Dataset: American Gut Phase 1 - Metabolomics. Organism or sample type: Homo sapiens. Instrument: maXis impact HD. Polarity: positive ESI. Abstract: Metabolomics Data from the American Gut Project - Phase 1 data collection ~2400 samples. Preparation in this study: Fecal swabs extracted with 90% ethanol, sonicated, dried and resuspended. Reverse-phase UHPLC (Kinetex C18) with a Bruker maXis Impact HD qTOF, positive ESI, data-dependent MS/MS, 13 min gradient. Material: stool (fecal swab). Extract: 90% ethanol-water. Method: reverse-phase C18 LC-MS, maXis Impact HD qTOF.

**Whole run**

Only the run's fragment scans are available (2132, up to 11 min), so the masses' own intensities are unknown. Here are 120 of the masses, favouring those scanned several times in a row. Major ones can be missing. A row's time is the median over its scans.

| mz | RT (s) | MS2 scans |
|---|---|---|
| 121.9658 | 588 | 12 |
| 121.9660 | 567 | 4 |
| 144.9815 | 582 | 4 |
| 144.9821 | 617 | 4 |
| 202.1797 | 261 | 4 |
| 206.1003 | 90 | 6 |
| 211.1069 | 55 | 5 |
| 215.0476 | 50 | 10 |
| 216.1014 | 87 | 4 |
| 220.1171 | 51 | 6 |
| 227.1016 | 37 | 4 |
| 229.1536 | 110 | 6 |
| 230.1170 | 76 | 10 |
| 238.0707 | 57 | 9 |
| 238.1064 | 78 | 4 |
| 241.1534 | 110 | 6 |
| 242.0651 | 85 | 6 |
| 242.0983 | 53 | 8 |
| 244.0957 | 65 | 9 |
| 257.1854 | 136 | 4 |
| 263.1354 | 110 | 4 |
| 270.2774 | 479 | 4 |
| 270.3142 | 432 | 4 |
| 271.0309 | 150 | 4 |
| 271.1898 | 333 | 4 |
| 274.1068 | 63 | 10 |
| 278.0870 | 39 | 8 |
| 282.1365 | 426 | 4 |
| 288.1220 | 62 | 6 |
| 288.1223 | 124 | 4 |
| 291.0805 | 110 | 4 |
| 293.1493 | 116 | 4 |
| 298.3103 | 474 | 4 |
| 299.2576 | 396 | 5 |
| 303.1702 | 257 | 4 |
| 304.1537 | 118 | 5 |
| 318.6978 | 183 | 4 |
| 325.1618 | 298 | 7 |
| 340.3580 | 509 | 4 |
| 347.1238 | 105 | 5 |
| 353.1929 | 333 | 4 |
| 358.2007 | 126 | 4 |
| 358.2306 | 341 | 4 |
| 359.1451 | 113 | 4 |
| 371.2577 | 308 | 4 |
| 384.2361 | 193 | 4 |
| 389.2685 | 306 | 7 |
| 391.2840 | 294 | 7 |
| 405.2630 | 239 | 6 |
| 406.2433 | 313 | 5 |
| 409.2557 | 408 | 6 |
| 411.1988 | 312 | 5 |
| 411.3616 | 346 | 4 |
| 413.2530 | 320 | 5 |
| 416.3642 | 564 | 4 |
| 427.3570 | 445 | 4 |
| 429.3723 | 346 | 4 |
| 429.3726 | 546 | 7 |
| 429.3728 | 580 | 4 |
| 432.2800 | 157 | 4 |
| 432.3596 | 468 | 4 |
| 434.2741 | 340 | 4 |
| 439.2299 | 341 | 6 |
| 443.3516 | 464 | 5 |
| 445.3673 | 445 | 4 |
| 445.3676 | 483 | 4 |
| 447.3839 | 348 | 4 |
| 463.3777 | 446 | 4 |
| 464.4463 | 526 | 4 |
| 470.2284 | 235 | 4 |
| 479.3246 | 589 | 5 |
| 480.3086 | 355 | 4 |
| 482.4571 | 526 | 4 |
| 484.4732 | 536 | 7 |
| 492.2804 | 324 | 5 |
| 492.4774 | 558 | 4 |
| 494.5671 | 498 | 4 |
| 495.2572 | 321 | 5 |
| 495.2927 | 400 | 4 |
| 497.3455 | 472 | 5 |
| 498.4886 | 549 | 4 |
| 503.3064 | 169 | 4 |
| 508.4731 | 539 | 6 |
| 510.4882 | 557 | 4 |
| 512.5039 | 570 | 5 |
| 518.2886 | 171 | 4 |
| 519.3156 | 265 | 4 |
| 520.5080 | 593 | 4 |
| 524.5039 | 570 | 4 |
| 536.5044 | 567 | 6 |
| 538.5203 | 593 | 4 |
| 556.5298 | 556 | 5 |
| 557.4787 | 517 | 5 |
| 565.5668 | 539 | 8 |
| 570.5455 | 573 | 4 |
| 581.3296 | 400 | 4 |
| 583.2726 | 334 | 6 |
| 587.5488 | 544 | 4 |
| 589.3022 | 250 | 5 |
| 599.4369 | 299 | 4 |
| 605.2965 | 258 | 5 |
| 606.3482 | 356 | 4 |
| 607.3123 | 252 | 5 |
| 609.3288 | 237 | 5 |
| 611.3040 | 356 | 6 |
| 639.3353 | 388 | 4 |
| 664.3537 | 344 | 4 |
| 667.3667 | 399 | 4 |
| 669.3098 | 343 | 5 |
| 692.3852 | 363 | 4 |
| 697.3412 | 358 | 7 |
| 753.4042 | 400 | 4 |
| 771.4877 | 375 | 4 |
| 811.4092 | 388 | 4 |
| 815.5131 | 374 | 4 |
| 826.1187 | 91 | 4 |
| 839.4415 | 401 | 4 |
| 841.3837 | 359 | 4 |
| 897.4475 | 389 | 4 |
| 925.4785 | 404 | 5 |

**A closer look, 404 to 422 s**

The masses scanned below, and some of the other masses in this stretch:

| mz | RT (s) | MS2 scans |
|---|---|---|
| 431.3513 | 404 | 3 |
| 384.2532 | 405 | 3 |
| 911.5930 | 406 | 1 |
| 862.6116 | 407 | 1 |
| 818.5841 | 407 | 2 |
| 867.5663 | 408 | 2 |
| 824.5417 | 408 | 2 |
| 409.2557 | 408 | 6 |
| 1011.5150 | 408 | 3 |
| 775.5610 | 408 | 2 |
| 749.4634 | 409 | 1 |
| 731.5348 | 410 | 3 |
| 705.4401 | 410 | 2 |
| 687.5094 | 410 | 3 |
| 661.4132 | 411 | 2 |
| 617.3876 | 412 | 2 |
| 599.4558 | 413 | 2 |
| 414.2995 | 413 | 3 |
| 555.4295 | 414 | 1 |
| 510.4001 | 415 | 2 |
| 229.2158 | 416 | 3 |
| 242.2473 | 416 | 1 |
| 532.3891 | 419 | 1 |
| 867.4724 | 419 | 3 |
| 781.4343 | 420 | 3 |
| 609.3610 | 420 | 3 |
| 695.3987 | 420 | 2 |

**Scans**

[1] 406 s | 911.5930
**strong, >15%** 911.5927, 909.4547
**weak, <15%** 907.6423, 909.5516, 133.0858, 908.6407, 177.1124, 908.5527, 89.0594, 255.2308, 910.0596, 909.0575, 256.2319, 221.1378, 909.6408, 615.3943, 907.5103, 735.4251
Ion formula probably C44H88NaO17+. This ion alone may not settle the call.

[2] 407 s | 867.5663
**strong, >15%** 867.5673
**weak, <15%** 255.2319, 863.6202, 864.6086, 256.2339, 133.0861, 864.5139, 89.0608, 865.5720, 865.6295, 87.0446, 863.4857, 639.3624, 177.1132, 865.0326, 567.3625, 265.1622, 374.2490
Ion formula probably C42H84NaO16+. This ion alone may not settle the call.

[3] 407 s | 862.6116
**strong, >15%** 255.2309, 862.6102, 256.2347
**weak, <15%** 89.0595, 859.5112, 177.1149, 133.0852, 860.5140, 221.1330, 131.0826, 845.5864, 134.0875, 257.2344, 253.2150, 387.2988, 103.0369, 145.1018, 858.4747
[M+NH4]+ of C42H84O16; probably CCCCCCCCCCCCCC(=O)OCCOCCOCCOCCOCCOCCOCCOCCOCCOCCOCCOCCOCCOCCO or a near isomer.

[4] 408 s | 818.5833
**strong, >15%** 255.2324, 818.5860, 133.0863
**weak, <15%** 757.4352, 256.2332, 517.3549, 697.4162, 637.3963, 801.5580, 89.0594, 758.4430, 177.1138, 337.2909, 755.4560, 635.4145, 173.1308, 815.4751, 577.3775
Assigned ions: 801.5580 C40H81O15+, 255.2324 C16H31O2+, 133.0863 C6H13O3+, 89.0594 C4H9O2+. Tentatively CCCCCCCCCCCCCC(=O)OCCOCCOCCOCCOCCOCCOCCOCCOCCOCCOCCOCCOCCO or a related isomer (C40H80O15, [M+NH4]+).

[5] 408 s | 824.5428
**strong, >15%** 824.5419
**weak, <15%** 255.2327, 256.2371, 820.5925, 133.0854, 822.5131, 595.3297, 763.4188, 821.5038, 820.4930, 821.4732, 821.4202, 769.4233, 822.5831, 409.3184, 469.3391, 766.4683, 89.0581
Low-mass fragments fit 133.0854 C6H13O3+. Often a marker: 133.0854 (polyethylene glycol unit); isomers are possible.

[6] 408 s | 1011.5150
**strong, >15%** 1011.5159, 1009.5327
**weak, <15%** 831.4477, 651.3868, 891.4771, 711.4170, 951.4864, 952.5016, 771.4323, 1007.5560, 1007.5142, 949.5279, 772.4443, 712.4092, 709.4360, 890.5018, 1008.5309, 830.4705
Ion formula probably C49H80NaO20+. A better scan would help confirm this.

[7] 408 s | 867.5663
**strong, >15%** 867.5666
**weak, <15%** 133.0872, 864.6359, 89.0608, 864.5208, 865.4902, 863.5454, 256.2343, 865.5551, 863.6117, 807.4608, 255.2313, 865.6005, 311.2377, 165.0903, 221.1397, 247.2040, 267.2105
Comes out with scan 3, and the two masses fit one molecule, C42H84O16, as [M+NH4]+ there and [M+Na]+ here. So this ion is probably C42H84NaO16+.

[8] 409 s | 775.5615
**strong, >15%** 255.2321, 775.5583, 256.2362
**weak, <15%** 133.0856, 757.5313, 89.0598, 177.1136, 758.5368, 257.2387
Low-mass fragments fit 133.0856 C6H13O3+, 89.0598 C4H9O2+.

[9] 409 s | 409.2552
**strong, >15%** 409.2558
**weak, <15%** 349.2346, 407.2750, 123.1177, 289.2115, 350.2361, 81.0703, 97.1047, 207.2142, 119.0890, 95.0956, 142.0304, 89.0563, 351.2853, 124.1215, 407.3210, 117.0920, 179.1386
Mass differences fit C2H4O2 to 349.2346. Ion C21H38NaO6+, likely [M+Na]+ of C21H38O6; structure open.

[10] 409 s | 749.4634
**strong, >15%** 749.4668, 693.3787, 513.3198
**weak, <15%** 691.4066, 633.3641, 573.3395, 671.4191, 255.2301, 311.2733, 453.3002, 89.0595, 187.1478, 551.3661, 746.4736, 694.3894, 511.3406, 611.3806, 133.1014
Ion formula probably C36H70NaO14+. This ion alone may not settle the call.

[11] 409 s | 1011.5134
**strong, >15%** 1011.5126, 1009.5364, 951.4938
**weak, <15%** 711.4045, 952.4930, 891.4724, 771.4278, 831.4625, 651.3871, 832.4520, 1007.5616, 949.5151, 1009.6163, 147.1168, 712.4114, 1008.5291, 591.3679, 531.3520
Mass differences fit C2H4O2 to 951.4938. Ion formula probably C49H80NaO20+. A better scan would help confirm this.

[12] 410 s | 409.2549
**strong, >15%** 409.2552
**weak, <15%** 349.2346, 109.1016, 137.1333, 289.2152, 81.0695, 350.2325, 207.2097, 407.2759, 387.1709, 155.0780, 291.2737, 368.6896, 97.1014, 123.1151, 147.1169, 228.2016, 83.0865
Mass differences fit C2H4O2 to 349.2346. Assigned product ions: 349.2346 C19H34NaO4+, 109.1016 C8H13+. Ion formula probably C21H38NaO6+.

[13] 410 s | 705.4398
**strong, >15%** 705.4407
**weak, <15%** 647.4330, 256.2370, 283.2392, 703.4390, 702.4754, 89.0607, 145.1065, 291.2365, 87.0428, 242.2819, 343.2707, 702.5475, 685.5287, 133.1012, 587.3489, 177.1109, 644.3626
Composition C34H66NaO13+; not identified further. A better scan would help confirm this.

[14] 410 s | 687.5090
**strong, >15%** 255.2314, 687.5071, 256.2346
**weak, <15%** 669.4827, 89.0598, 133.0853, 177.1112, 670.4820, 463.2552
Low-mass fragments fit 89.0598 C4H9O2+. Candidate ion formulas, none certain: C37H72N2O7P+, score 0.14.

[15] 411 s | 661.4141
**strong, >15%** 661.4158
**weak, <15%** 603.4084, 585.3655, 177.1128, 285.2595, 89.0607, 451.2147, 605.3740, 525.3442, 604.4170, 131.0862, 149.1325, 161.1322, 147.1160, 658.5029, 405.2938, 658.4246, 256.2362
Composition C32H62NaO12+; not identified further. A better scan would help confirm this.

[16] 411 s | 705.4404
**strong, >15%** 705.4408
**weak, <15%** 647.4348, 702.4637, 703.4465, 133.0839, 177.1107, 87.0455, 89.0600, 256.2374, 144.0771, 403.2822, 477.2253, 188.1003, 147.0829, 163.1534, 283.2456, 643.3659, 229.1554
Composition C34H66NaO13+; not identified further. A better scan would help confirm this.

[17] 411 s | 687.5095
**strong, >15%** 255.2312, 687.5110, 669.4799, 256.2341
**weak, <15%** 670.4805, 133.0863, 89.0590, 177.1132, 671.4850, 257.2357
Low-mass fragments fit 133.0863 C6H13O3+, 89.0590 C4H9O2+.

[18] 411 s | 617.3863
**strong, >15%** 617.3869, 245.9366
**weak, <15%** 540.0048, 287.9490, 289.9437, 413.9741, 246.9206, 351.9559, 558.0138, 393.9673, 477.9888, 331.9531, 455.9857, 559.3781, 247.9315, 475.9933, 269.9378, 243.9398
Ion formula probably C30H58NaO11+. A better scan would help confirm this.

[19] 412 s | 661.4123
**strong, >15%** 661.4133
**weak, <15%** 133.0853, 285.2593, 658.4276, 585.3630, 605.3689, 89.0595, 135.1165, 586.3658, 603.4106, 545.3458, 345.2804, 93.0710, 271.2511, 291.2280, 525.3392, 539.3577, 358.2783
Composition C32H62NaO12+; not identified further. A better scan would help confirm this.

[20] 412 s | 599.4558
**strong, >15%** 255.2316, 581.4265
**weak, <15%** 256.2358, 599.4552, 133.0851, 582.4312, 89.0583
Ion formula probably C40H59N2O2+. This spectrum alone may not be enough to confirm it.

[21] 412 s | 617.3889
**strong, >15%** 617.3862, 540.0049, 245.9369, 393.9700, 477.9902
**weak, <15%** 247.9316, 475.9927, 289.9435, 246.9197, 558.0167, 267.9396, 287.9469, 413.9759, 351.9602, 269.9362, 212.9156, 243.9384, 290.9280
Ion formula probably C30H58NaO11+. A better scan would help confirm this. Much of the strong signal is not assigned to this ion.

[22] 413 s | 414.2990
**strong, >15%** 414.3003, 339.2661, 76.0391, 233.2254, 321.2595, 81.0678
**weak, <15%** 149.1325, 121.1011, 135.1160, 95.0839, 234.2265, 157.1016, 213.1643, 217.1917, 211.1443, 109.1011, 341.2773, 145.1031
Mass differences fit C2H5NO2 to 339.2661. Composition C26H40NO3+; not identified further.

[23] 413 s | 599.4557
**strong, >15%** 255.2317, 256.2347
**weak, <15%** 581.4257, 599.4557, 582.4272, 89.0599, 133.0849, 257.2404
Ion formula probably C31H65O10+. What was isolated is the M+2 isotope of that ion.

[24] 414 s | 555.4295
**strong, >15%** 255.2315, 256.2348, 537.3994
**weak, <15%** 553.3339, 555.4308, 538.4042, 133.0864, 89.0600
Candidate ion formulas, none certain: C30H59N4O3S+, score 0.08.

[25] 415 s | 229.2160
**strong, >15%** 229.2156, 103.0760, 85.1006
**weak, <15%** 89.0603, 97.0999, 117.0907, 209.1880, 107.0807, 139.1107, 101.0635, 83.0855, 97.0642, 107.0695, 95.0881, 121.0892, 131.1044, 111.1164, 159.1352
Composition C14H29O2+; not identified further. A better scan would help confirm this.

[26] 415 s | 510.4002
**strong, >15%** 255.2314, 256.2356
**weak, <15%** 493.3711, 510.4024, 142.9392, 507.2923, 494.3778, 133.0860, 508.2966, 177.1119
Peaks explained: 493.3711 C26H53O8+, 255.2314 C16H31O2+. Tentatively CCCCCCCCCCCCCC(=O)OCCOCCOCCOCCOCCOCCO or a related isomer (C26H52O8, [M+NH4]+). Class: Fatty Acyls.

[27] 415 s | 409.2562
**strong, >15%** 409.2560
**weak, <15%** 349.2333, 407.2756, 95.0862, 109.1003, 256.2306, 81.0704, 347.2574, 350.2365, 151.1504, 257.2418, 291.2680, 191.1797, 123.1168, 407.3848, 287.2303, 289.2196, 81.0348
Ion formula probably C21H38NaO6+. A better scan would help confirm this.

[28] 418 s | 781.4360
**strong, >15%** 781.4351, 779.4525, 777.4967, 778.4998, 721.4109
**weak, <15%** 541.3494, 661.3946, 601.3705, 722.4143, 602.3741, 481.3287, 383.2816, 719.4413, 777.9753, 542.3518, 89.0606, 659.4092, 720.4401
Mass differences fit C6H12O6 to 601.3705. Ion formula probably C41H65O14+. A better scan would help confirm this.

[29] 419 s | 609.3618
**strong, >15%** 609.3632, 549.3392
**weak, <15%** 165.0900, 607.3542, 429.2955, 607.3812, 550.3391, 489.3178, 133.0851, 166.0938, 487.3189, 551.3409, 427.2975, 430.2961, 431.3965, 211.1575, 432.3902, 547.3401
Mass differences fit C2H4O2 to 549.3392.

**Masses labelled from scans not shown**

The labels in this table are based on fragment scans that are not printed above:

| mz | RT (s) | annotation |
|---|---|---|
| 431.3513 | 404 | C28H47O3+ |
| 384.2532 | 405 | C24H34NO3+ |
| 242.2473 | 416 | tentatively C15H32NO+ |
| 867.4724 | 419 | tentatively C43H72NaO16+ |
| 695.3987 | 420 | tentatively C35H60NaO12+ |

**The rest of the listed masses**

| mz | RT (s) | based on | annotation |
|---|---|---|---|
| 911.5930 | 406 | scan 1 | tentatively C44H88NaO17+ |
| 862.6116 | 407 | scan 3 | likely CCCCCCCCCCCCCC(=O)OCCOCCOCCOCCOCCOCCOCCOCCOCCOCCOCCOCCOCCOCCO or an isomer, C42H84O16 [M+NH4]+, usually a lab contaminant |
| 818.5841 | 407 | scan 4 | tentatively CCCCCCCCCCCCCC(=O)OCCOCCOCCOCCOCCOCCOCCOCCOCCOCCOCCOCCOCCO or an isomer, C40H80O15 [M+NH4]+, usually a lab contaminant |
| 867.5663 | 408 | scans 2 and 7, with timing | probably [M+Na]+ of the molecule that gives 862.6116 (C42H84O16), usually a lab contaminant |
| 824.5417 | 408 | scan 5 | not assigned |
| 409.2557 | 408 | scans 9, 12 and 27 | probably C21H38O6 [M+Na]+ |
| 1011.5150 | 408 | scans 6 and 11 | tentatively C49H80NaO20+ |
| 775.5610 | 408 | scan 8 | not assigned |
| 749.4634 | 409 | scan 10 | tentatively C36H70NaO14+ |
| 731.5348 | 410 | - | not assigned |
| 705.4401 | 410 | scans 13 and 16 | probably C34H66NaO13+ |
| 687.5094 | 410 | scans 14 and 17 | not assigned |
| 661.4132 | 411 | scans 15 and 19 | probably C32H62NaO12+ |
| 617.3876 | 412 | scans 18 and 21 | tentatively C30H58NaO11+ |
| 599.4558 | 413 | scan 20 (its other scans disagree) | tentatively C40H59N2O2+ |
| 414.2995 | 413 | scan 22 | probably C26H40NO3+ |
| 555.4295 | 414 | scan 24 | not assigned |
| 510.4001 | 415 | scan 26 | tentatively CCCCCCCCCCCCCC(=O)OCCOCCOCCOCCOCCOCCO or an isomer, C26H52O8 [M+NH4]+, usually a lab contaminant |
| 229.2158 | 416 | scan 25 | probably C14H29O2+ |
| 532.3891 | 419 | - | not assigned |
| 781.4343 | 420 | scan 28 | tentatively C41H65O14+ |
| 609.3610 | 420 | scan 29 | not assigned |

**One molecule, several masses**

- At 407 s, 2 masses probably come from one molecule, likely CCCCCCCCCCCCCC(=O)OCCOCCOCCOCCOCCOCCOCCOCCOCCOCCOCCOCCOCCOCCO or an isomer (C42H84O16), usually a lab contaminant: 862.6116 [M+NH4]+ and 867.5663 [M+Na]+.